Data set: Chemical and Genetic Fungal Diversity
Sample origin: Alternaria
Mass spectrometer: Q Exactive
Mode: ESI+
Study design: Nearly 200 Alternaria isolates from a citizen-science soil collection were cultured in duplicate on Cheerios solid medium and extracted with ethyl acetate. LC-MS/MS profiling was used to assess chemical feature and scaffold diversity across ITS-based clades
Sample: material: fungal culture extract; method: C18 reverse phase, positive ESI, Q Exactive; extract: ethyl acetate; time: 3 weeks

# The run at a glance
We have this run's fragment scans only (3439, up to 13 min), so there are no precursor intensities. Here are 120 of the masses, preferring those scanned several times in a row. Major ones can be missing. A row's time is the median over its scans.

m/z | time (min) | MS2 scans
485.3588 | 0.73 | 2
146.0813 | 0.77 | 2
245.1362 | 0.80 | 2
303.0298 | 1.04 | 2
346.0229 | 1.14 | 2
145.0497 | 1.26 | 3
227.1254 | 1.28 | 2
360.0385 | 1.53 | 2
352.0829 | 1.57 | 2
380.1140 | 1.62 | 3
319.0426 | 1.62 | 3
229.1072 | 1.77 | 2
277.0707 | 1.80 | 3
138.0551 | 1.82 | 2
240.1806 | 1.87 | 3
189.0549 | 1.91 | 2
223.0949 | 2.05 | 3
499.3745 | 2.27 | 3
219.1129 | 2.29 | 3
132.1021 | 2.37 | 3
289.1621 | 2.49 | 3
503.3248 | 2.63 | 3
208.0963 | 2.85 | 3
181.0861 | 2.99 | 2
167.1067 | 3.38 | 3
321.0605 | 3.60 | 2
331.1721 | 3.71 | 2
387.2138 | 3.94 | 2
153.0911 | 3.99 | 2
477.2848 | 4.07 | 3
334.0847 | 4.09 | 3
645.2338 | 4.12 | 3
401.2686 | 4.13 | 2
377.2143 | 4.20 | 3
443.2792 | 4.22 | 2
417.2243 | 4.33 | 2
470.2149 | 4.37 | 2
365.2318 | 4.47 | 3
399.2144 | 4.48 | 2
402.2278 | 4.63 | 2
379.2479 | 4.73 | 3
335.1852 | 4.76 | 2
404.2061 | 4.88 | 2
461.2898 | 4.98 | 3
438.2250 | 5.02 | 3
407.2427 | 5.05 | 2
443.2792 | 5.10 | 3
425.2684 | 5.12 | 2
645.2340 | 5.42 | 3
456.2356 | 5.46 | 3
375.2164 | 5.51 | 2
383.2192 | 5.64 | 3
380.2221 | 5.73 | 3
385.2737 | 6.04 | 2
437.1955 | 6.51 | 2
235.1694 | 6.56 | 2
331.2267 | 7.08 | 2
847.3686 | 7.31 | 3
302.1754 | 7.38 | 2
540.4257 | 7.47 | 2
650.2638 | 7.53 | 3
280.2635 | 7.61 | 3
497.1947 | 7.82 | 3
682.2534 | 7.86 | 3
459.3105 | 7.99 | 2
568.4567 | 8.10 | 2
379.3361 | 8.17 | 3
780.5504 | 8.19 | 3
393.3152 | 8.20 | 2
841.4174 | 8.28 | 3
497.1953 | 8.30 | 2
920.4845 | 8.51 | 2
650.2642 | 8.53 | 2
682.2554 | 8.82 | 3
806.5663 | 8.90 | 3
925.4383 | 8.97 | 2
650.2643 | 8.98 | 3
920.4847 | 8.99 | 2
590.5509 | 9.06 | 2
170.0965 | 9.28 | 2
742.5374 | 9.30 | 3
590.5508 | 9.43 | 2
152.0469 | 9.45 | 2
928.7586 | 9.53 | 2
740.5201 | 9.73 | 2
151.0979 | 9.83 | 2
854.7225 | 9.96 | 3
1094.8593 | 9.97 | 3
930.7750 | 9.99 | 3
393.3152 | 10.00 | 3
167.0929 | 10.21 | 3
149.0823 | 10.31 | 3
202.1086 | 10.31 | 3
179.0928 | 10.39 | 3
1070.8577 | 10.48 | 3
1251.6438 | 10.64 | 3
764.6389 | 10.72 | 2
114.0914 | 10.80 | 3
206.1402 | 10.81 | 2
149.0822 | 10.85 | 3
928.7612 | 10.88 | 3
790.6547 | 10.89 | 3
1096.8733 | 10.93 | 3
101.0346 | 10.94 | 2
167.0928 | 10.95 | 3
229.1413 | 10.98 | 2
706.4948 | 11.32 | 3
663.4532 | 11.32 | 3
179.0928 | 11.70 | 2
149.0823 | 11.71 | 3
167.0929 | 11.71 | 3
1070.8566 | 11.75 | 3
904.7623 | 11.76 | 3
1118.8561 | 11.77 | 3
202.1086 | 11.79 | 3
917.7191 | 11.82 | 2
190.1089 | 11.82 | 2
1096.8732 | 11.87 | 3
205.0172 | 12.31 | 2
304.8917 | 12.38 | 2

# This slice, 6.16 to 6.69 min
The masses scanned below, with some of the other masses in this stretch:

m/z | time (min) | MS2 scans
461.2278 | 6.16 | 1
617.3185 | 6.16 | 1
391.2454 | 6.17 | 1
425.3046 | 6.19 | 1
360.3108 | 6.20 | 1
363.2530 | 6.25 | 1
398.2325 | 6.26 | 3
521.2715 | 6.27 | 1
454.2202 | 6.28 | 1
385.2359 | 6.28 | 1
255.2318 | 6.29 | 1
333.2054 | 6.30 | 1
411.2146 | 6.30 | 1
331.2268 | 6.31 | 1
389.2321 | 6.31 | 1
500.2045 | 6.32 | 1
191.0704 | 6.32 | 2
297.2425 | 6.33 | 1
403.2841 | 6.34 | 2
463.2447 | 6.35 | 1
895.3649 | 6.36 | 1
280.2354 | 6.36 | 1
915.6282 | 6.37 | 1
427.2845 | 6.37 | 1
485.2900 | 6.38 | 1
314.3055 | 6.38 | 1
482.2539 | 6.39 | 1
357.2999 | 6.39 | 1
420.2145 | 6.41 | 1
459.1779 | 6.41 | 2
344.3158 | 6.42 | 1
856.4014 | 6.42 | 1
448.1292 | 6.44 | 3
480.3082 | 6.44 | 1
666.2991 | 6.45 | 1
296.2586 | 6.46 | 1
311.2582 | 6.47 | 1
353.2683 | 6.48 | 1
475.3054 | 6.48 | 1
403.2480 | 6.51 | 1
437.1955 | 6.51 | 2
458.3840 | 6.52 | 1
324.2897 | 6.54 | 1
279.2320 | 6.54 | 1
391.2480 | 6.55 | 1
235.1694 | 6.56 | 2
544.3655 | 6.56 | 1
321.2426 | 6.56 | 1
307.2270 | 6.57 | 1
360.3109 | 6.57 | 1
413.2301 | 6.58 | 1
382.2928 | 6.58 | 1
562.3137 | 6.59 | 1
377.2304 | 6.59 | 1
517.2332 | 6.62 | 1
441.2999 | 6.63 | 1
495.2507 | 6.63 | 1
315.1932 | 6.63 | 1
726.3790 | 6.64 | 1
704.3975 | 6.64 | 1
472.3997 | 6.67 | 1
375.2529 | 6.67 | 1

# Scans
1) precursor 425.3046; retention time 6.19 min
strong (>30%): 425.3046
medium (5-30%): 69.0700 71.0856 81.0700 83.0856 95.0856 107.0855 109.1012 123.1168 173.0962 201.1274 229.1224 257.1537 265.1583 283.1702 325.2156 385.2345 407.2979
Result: Ion formula probably C28H41O3+. Estimated probability 0.59.
Peak assignments:
- 69.0700 C5H9+
- 71.0856 C5H11+
- 81.0700 C6H9+
- 83.0856 C6H11+
- 95.0856 C7H11+
- 107.0855 C8H11+
- 109.1012 C8H13+
- 123.1168 C9H15+
- 173.0962 C12H13O+
- 201.1274 C14H17O+
- 229.1224 C15H17O2+
- 257.1537 C17H21O2+
- 265.1583 C19H21O+
- 283.1702 C19H23O2+
- 325.2156 C22H29O2+
- 425.3046 C28H41O3+ precursor

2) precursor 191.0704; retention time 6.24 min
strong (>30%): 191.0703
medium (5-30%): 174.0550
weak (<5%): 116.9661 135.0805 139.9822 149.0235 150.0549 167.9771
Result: Likely calcium adduct ion: CaC5H15N2O3+. Estimated probability 0.74.

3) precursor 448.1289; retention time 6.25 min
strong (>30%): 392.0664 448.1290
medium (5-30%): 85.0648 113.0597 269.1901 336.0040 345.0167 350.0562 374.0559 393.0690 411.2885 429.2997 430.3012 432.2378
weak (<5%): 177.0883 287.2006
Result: Reads as metal adduct ion. Estimated probability 0.50.

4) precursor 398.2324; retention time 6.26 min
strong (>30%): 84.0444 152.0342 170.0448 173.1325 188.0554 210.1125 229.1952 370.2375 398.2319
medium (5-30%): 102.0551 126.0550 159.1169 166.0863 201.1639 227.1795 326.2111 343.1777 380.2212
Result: C24H32NO4+; most likely C24H31NO4 as [M+H]+. No structure assigned. Estimated probability 0.90. Class: Pyrrolines.
Candidates for C24H31NO4 [M+H]+, with the chance of each:
- 0.15 Altercrasin E, CC=CC1C=C2C=CC3CC(C)CCC3C2(C)C(=O)C12C(=O)NC(C(C)O)C2=O
- 0.10 CC=CC=CC1C=CC2CC(C)C=CC2C1(C)C(O)=C1C(=O)NC(C(C)O)C1=O (in silico)
- 0.75 not listed
Peak assignments:
- 84.0444 C4H6NO+
- 102.0551 C4H8NO2+
- 126.0550 C6H8NO2+
- 152.0342 C7H6NO3+
- 159.1169 C12H15+
- 166.0863 C9H12NO2+
- 170.0448 C7H8NO4+
- 173.1325 C13H17+
- 201.1639 C15H21+
- 210.1125 C11H16NO3+
- 227.1795 C17H23+
- 229.1952 C17H25+
- 326.2111 C21H28NO2+ (C3H4O2 lost)
- 343.1777 C20H25NO4+•
- 370.2375 C23H32NO3+ (CO lost)
- 380.2212 C24H30NO3+ (H2O lost)
- 398.2319 C24H32NO4+ precursor

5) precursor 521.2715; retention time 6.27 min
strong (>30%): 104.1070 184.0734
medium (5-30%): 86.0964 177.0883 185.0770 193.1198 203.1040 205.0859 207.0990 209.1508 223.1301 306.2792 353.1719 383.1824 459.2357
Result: By mass alone: 104.1070 C5H14NO+, 86.0964 C5H12N+. Commonly read as 104.1070 (choline), though other structures fit.

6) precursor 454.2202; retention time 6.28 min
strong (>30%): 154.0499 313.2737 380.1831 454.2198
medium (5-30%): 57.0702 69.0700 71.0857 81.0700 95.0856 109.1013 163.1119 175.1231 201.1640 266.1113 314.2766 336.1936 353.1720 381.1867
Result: C24H33NNaO6+; most likely C24H33NO6 as [M+Na]+. No structure assigned. A better scan would help confirm this. Estimated probability 0.86.
Peak assignments:
- 57.0702 C4H9+
- 69.0700 C5H9+
- 71.0857 C5H11+
- 81.0700 C6H9+
- 95.0856 C7H11+
- 109.1013 C8H13+
- 154.0499 C7H8NO3+
- 163.1119 C11H15O+
- 201.1640 C15H21+
- 336.1936 C20H27NNaO2+
- 353.1720 C20H26NaO4+
- 380.1831 C21H27NNaO4+ (C3H6O2 lost)
- 454.2198 C24H33NNaO6+ precursor

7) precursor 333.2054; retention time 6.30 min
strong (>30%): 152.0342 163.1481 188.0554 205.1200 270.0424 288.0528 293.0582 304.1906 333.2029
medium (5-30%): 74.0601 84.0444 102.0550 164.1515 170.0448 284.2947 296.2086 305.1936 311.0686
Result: By mass alone: 163.1481 C12H19+, 102.0550 C4H8NO2+, 84.0444 C4H6NO+, 74.0601 C3H8NO+. Commonly read as 84.0444 (glutamate or glutamine fragment), though other structures fit.

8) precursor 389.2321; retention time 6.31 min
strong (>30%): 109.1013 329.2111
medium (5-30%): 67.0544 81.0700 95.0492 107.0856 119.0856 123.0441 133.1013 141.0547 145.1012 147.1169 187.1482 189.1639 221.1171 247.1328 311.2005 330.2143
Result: C23H33O5+; most likely C23H32O5 as [M+H]+. No structure assigned. Estimated probability 0.89. Class: Prenol lipids.
Candidates for C23H32O5 [M+H]+, with the chance of each:
- 0.11 Tricycloalternarene b, CC(=O)OCC(C)=CCCC(C)C1=CCC2(C)OC3=C(CC12)C(=O)C(O)CC3
- 0.04 CC(=O)OC(C)(C)C=CCC(C)C1=CCC2(C)OC3=C(CC12)C(=O)C(O)CC3 (in silico)
- 0.04 CC(=O)OCC(C)=CCCC(C)C1=CCC2(C)OC3=C(CC12)C(=O)CCC3O (in silico)
- 0.81 not listed
Peak assignments:
- 67.0544 C5H7+
- 81.0700 C6H9+
- 95.0492 C6H7O+
- 107.0856 C8H11+
- 109.1013 C8H13+
- 119.0856 C9H11+
- 123.0441 C7H7O2+
- 133.1013 C10H13+
- 141.0547 C7H9O3+
- 145.1012 C11H13+
- 147.1169 C11H15+
- 187.1482 C14H19+
- 189.1639 C14H21+
- 221.1171 C13H17O3+
- 247.1328 C15H19O3+
- 311.2005 C21H27O2+ (C2H6O3 lost)
- 329.2111 C21H29O3+ (C2H4O2 lost)

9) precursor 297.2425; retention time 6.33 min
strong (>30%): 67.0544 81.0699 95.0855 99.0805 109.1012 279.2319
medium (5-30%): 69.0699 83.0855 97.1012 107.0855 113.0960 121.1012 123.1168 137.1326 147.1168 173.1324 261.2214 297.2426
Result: Composition C18H33O3+; not identified further. Estimated probability 1.00.
Peak assignments:
- 67.0544 C5H7+
- 69.0699 C5H9+
- 81.0699 C6H9+
- 83.0855 C6H11+
- 95.0855 C7H11+
- 97.1012 C7H13+
- 99.0805 C6H11O+
- 107.0855 C8H11+
- 109.1012 C8H13+
- 113.0960 C7H13O+
- 121.1012 C9H13+
- 123.1168 C9H15+
- 137.1326 C10H17+
- 147.1168 C11H15+
- 261.2214 C18H29O+ (2 H2O lost)
- 279.2319 C18H31O2+ (H2O lost)
- 297.2426 C18H33O3+ precursor

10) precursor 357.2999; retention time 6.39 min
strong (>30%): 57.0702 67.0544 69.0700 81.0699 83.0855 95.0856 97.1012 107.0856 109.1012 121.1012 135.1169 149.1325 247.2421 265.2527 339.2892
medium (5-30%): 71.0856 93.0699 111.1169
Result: [M+H]+ of MG 18:1, C21H40O4; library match, given at the level the spectrum supports.
Peak assignments:
- 57.0702 C4H9+
- 67.0544 C5H7+
- 69.0700 C5H9+
- 71.0856 C5H11+
- 81.0699 C6H9+
- 83.0855 C6H11+
- 93.0699 C7H9+
- 95.0856 C7H11+
- 97.1012 C7H13+
- 107.0856 C8H11+
- 109.1012 C8H13+
- 111.1169 C8H15+
- 121.1012 C9H13+
- 135.1169 C10H15+
- 149.1325 C11H17+
- 247.2421 C18H31+
- 265.2527 C18H33O+ (C3H8O3 lost)
- 339.2892 C21H39O3+ (H2O lost)

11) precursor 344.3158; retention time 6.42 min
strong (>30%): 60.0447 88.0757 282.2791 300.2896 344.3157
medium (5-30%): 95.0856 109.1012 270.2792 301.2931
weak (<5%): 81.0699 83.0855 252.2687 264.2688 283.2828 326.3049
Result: Composition C20H42NO3+; not identified further. Estimated probability 0.98.
Peak assignments:
- 60.0447 C2H6NO+
- 81.0699 C6H9+
- 83.0855 C6H11+
- 88.0757 C4H10NO+
- 95.0856 C7H11+
- 109.1012 C8H13+
- 252.2687 C17H34N+ (C3H8O3 lost)
- 264.2688 C18H34N+
- 270.2792 C17H36NO+ (C3H6O2 lost)
- 282.2791 C18H36NO+ (C2H6O2 lost)
- 300.2896 C18H38NO2+ (C2H4O lost)
- 326.3049 C20H40NO2+ (H2O lost)
- 344.3157 C20H42NO3+ precursor

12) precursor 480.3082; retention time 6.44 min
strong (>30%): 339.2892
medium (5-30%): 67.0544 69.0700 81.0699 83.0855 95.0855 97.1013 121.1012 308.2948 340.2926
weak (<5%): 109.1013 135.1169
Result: Lipid: LPE 18:1 (C23H46NO7P, [M+H]+). The chain is known only by its carbons and double bonds.
Peak assignments:
- 67.0544 C5H7+
- 69.0700 C5H9+
- 81.0699 C6H9+
- 83.0855 C6H11+
- 95.0855 C7H11+
- 97.1013 C7H13+
- 109.1013 C8H13+
- 121.1012 C9H13+
- 135.1169 C10H15+
- 308.2948 C20H38NO+
- 339.2892 C21H39O3+

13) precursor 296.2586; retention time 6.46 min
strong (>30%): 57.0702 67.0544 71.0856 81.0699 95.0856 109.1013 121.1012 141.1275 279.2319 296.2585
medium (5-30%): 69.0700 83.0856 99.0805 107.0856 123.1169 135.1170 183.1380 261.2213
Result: Composition C18H34NO2+; not identified further. Estimated probability 1.00.
Peak assignments:
- 57.0702 C4H9+
- 67.0544 C5H7+
- 69.0700 C5H9+
- 71.0856 C5H11+
- 81.0699 C6H9+
- 83.0856 C6H11+
- 95.0856 C7H11+
- 99.0805 C6H11O+
- 107.0856 C8H11+
- 109.1013 C8H13+
- 121.1012 C9H13+
- 123.1169 C9H15+
- 135.1170 C10H15+
- 141.1275 C9H17O+
- 183.1380 C11H19O2+
- 261.2213 C18H29O+ (H2O + NH3 lost)
- 279.2319 C18H31O2+ (NH3 lost)
- 296.2585 C18H34NO2+ precursor

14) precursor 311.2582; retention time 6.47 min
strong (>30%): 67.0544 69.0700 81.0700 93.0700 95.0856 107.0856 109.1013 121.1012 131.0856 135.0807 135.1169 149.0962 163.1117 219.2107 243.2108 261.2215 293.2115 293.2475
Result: Composition C19H35O3+; not identified further. Estimated probability 1.00.
Peak assignments:
- 67.0544 C5H7+
- 69.0700 C5H9+
- 81.0700 C6H9+
- 93.0700 C7H9+
- 95.0856 C7H11+
- 107.0856 C8H11+
- 109.1013 C8H13+
- 121.1012 C9H13+
- 131.0856 C10H11+
- 135.0807 C9H11O+
- 135.1169 C10H15+
- 149.0962 C10H13O+
- 163.1117 C11H15O+
- 219.2107 C16H27+ (C3H8O3 lost)
- 243.2108 C18H27+
- 261.2215 C18H29O+
- 293.2475 C19H33O2+ (H2O lost)

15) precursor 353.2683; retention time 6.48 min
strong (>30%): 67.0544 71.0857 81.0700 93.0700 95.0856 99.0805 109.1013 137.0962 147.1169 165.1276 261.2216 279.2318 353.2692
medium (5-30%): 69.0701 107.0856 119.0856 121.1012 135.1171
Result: Composition C21H37O4+; not identified further. Estimated probability 1.00.
Peak assignments:
- 67.0544 C5H7+
- 69.0701 C5H9+
- 71.0857 C5H11+
- 81.0700 C6H9+
- 93.0700 C7H9+
- 95.0856 C7H11+
- 99.0805 C6H11O+
- 107.0856 C8H11+
- 109.1013 C8H13+
- 119.0856 C9H11+
- 121.1012 C9H13+
- 135.1171 C10H15+
- 137.0962 C9H13O+
- 147.1169 C11H15+
- 165.1276 C11H17O+
- 261.2216 C18H29O+ (C3H8O3 lost)
- 279.2318 C18H31O2+ (C3H6O2 lost)
- 353.2692 C21H37O4+ precursor

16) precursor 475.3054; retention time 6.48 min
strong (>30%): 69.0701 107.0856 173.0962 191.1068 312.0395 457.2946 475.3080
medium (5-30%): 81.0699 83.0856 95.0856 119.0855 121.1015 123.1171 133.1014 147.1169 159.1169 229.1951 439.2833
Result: Composition C28H43O6+; not identified further. Estimated probability 1.00.
Peak assignments:
- 69.0701 C5H9+
- 81.0699 C6H9+
- 83.0856 C6H11+
- 95.0856 C7H11+
- 107.0856 C8H11+
- 119.0855 C9H11+
- 121.1015 C9H13+
- 123.1171 C9H15+
- 133.1014 C10H13+
- 147.1169 C11H15+
- 159.1169 C12H15+
- 173.0962 C12H13O+
- 191.1068 C12H15O2+
- 229.1951 C17H25+
- 439.2833 C28H39O4+ (2 H2O lost)
- 457.2946 C28H41O5+ (H2O lost)
- 475.3080 C28H43O6+ precursor

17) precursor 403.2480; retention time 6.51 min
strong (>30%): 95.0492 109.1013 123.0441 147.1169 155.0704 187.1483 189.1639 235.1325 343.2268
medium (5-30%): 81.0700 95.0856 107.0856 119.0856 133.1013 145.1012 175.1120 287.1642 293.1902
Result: C24H35O5+; most likely C24H34O5 as [M+H]+. No structure assigned. Estimated probability 0.80. Class: Prenol lipids.
Peak assignments:
- 81.0700 C6H9+
- 95.0492 C6H7O+
- 95.0856 C7H11+
- 107.0856 C8H11+
- 109.1013 C8H13+
- 119.0856 C9H11+
- 123.0441 C7H7O2+
- 133.1013 C10H13+
- 145.1012 C11H13+
- 147.1169 C11H15+
- 155.0704 C8H11O3+
- 175.1120 C12H15O+
- 187.1483 C14H19+
- 189.1639 C14H21+
- 235.1325 C14H19O3+
- 287.1642 C18H23O3+
- 293.1902 C21H25O+
- 343.2268 C22H31O3+ (C2H4O2 lost)

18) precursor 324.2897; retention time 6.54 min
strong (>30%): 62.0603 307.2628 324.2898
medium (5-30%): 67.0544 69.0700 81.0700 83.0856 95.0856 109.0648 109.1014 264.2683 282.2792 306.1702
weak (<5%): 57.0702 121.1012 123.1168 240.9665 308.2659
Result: NAE 18:2, C20H37NO2, [M+H]+; N-acylethanolamine by its class-specific fragments.
Peak assignments:
- 57.0702 C4H9+
- 62.0603 C2H8NO+
- 67.0544 C5H7+
- 69.0700 C5H9+
- 81.0700 C6H9+
- 83.0856 C6H11+
- 95.0856 C7H11+
- 109.0648 C7H9O+
- 109.1014 C8H13+
- 121.1012 C9H13+
- 123.1168 C9H15+
- 264.2683 C18H34N+ (C2H4O2 lost)
- 282.2792 C18H36NO+ (C2H2O lost)
- 307.2628 C20H35O2+ (NH3 lost)
- 324.2898 C20H38NO2+ precursor

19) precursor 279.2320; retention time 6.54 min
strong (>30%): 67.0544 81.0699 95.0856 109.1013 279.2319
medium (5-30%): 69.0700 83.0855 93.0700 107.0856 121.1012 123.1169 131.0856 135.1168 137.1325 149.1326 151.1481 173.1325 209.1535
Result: Composition C18H31O2+; not identified further. Estimated probability 1.00. Class: Fatty Acyls.
Peak assignments:
- 67.0544 C5H7+
- 69.0700 C5H9+
- 81.0699 C6H9+
- 83.0855 C6H11+
- 93.0700 C7H9+
- 95.0856 C7H11+
- 107.0856 C8H11+
- 109.1013 C8H13+
- 121.1012 C9H13+
- 123.1169 C9H15+
- 131.0856 C10H11+
- 135.1168 C10H15+
- 137.1325 C10H17+
- 149.1326 C11H17+
- 151.1481 C11H19+
- 209.1535 C13H21O2+ (C5H10 lost)
- 279.2319 C18H31O2+ precursor

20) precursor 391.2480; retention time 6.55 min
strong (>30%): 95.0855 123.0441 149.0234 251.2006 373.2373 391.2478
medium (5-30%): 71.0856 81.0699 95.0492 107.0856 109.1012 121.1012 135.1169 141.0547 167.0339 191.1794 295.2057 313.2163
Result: Composition C23H35O5+; not identified further. Estimated probability 1.00.
Peak assignments:
- 71.0856 C5H11+
- 81.0699 C6H9+
- 95.0492 C6H7O+
- 95.0855 C7H11+
- 107.0856 C8H11+
- 109.1012 C8H13+
- 121.1012 C9H13+
- 123.0441 C7H7O2+
- 135.1169 C10H15+
- 141.0547 C7H9O3+
- 149.0234 C8H5O3+
- 167.0339 C8H7O4+
- 191.1794 C14H23+
- 251.2006 C16H27O2+
- 295.2057 C21H27O+
- 313.2163 C21H29O2+ (C2H6O3 lost)
- 373.2373 C23H33O4+ (H2O lost)
- 391.2478 C23H35O5+ precursor

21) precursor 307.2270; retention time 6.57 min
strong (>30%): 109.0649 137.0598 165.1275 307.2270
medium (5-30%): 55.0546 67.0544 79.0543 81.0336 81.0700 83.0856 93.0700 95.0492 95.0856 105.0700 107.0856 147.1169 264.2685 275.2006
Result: Composition C19H31O3+; not identified further. Estimated probability 1.00.
Peak assignments:
- 55.0546 C4H7+
- 67.0544 C5H7+
- 79.0543 C6H7+
- 81.0336 C5H5O+
- 81.0700 C6H9+
- 83.0856 C6H11+
- 93.0700 C7H9+
- 95.0492 C6H7O+
- 95.0856 C7H11+
- 105.0700 C8H9+
- 107.0856 C8H11+
- 109.0649 C7H9O+
- 137.0598 C8H9O2+
- 147.1169 C11H15+
- 165.1275 C11H17O+
- 275.2006 C18H27O2+ (CH4O lost)
- 307.2270 C19H31O3+ precursor

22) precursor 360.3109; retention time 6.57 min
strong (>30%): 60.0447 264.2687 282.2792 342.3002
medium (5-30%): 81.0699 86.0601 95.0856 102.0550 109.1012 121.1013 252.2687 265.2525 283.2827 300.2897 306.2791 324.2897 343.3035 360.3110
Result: [M+H]+ of Cer 20:0;O3, C20H41NO4; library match, given at the level the spectrum supports. Only the total of carbons and double bonds is known. Class: ceramide.
Peak assignments:
- 60.0447 C2H6NO+
- 81.0699 C6H9+
- 86.0601 C4H8NO+
- 95.0856 C7H11+
- 102.0550 C4H8NO2+
- 109.1012 C8H13+
- 121.1013 C9H13+
- 252.2687 C17H34N+
- 264.2687 C18H34N+
- 265.2525 C18H33O+
- 282.2792 C18H36NO+ (C2H6O3 lost)
- 300.2897 C18H38NO2+ (C2H4O2 lost)
- 306.2791 C20H36NO+ (3 H2O lost)
- 324.2897 C20H38NO2+ (2 H2O lost)
- 342.3002 C20H40NO3+ (H2O lost)
- 360.3110 C20H42NO4+ precursor

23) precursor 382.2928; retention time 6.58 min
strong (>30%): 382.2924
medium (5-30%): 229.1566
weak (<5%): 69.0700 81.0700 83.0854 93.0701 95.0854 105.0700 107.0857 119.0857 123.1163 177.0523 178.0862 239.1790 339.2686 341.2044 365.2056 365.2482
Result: Comes out with scan 22, and together they fit one molecule, C20H41NO4, as [M+H]+ there and [M+Na]+ here. So this ion is probably C20H41NNaO4+.

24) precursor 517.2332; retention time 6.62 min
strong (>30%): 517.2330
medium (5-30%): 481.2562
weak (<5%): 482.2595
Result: C27H39ClNaO6+; most likely C27H39ClO6 as [M+Na]+. No structure assigned. Estimated probability 0.97.
Peak assignments:
- 481.2562 C27H38NaO6+ (HCl lost)
- 517.2330 C27H39ClNaO6+ precursor

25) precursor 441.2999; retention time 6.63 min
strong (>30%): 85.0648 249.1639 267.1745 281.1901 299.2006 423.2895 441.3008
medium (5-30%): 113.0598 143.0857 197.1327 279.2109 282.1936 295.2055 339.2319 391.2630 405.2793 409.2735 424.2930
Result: Composition C28H41O4+; not identified further. Estimated probability 0.94.
Peak assignments:
- 85.0648 C5H9O+
- 113.0598 C6H9O2+
- 143.0857 C11H11+
- 197.1327 C15H17+
- 249.1639 C19H21+
- 267.1745 C19H23O+
- 279.2109 C21H27+
- 281.1901 C20H25O+
- 295.2055 C21H27O+
- 299.2006 C20H27O2+
- 339.2319 C23H31O2+
- 391.2630 C27H35O2+
- 405.2793 C28H37O2+ (2 H2O lost)
- 409.2735 C27H37O3+ (CH4O lost)
- 423.2895 C28H39O3+ (H2O lost)
- 441.3008 C28H41O4+ precursor

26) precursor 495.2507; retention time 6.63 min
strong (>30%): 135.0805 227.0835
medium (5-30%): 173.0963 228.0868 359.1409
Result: Elutes with scan 24, and the two masses fit one molecule, C27H39ClO6, as [M+Na]+ there and [M+H]+ here. That would make the ion C27H40ClO6+.
Candidates for C27H39ClO6 [M+H]+, with the chance of each:
- 0.22 CCCCOCCOCC(O)COc1ccc(C(C)(C)c2ccc(OCC(O)CCl)cc2)cc1 (in silico)
- 0.78 not listed
Peak assignments:
- 135.0805 C9H11O+
- 173.0963 C12H13O+
- 227.0835 C12H16ClO2+

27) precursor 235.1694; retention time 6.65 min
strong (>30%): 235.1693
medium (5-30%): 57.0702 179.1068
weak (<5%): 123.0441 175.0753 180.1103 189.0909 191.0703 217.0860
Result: C15H23O2+; most likely C15H22O2 as [M+H]+. No structure assigned. Estimated probability 0.94.
Candidates for C15H22O2 [M+H]+, with the chance of each:
- 0.37 3,5-Ditert-butyl-4-hydroxybenzaldehyde, CC(C)(C)c1cc(C=O)cc(C(C)(C)C)c1O
- 0.19 3,5-Di-tert-butylsalicylaldehyde, CC(C)(C)c1cc(C=O)c(O)c(C(C)(C)C)c1
- 0.04 3,5-Di-tert-butylbenzoic acid, CC(C)(C)c1cc(C(=O)O)cc(C(C)(C)C)c1
- 0.40 not listed
Peak assignments:
- 57.0702 C4H9+
- 123.0441 C7H7O2+
- 179.1068 C11H15O2+ (C4H8 lost)
- 235.1693 C15H23O2+ precursor

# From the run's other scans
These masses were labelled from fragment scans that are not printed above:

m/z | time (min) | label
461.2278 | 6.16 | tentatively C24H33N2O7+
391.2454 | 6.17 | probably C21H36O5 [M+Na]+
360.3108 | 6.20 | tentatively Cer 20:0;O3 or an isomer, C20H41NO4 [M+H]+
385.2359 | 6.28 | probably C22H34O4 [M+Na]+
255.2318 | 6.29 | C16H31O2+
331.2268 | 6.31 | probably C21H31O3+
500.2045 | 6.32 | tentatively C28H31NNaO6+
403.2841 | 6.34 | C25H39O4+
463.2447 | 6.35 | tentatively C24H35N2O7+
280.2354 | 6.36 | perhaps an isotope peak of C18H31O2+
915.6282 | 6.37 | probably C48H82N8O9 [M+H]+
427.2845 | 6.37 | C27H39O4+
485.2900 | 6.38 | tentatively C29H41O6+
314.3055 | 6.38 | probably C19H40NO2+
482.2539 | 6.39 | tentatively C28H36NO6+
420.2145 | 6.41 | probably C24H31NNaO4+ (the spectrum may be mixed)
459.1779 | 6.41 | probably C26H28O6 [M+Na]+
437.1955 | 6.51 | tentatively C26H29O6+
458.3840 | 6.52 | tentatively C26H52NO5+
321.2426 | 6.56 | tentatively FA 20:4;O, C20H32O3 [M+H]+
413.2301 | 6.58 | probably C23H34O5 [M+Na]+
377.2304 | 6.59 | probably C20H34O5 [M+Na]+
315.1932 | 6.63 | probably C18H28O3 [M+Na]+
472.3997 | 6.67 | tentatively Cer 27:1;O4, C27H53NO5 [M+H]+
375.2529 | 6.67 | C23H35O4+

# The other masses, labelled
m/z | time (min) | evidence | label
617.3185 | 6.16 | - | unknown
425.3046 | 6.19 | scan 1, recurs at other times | tentatively C28H41O3+ (perhaps background, or a peak's tail)
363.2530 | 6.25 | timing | probably [M+H]+ of the molecule that gives 385.2359 (C22H34O4)
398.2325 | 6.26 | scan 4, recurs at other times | probably C24H31NO4 [M+H]+ (perhaps background, or a peak's tail)
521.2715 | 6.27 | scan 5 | unknown
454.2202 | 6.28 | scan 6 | probably C24H33NO6 [M+Na]+
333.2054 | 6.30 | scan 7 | unknown
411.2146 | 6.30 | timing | probably [M+Na]+ of the molecule that gives 389.2321 (C23H32O5)
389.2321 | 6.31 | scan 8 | probably C23H32O5 [M+H]+
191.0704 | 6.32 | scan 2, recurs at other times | probably a calcium adduct ion (perhaps background, or a peak's tail)
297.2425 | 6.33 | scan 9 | C18H33O3+
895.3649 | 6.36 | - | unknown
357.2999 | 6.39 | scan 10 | putatively MG 18:1, C21H40O4 [M+H]+
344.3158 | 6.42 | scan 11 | C20H42NO3+
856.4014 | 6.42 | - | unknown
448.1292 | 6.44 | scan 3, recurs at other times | probably a metal adduct ion (perhaps background, or a peak's tail)
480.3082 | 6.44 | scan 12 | LPE 18:1, C23H46NO7P [M+H]+
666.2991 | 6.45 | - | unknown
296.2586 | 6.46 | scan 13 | C18H34NO2+
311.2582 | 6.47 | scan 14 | C19H35O3+
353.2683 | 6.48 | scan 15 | C21H37O4+
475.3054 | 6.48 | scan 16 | C28H43O6+
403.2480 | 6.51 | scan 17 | probably C24H34O5 [M+H]+
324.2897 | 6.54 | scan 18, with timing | NAE 18:2, C20H37NO2 [M+H]+, though it may just be [M+H-2H2O]+ of the molecule that gives 360.3109 (putatively Cer 20:0;O3)
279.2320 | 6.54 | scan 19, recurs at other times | C18H31O2+ (perhaps background, or a peak's tail)
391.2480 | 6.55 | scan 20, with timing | probably [M+H]+ of the molecule that gives 413.2301 (C23H34O5)
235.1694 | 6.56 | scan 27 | probably C15H22O2 [M+H]+
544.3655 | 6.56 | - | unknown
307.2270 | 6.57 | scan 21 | C19H31O3+
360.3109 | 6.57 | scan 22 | putatively Cer 20:0;O3, C20H41NO4 [M+H]+
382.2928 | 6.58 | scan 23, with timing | probably [M+Na]+ of the molecule that gives 360.3109 (putatively Cer 20:0;O3)
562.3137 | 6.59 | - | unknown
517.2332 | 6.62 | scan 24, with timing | probably [M+Na]+ of the molecule that gives 495.2507 (C27H39ClO6)
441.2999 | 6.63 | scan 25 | C28H41O4+
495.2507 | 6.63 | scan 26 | probably C27H39ClO6 [M+H]+
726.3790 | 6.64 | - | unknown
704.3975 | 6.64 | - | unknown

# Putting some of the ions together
- At 6.28 min, 2 masses probably come from one molecule, C22H34O4: 385.2359 [M+Na]+ and 363.2530 [M+H]+.
- At 6.31 min, 2 masses probably come from one molecule, C23H32O5: 389.2321 [M+H]+ and 411.2146 [M+Na]+.
- At 6.57 min, 2 masses probably come from one molecule, putatively Cer 20:0;O3 (C20H41NO4): 360.3109 [M+H]+ and 382.2928 [M+Na]+.
- At 6.58 min, 2 masses probably come from one molecule, C23H34O5: 413.2301 [M+Na]+ and 391.2480 [M+H]+.
- At 6.63 min, 2 masses probably come from one molecule, C27H39ClO6: 495.2507 [M+H]+ and 517.2332 [M+Na]+.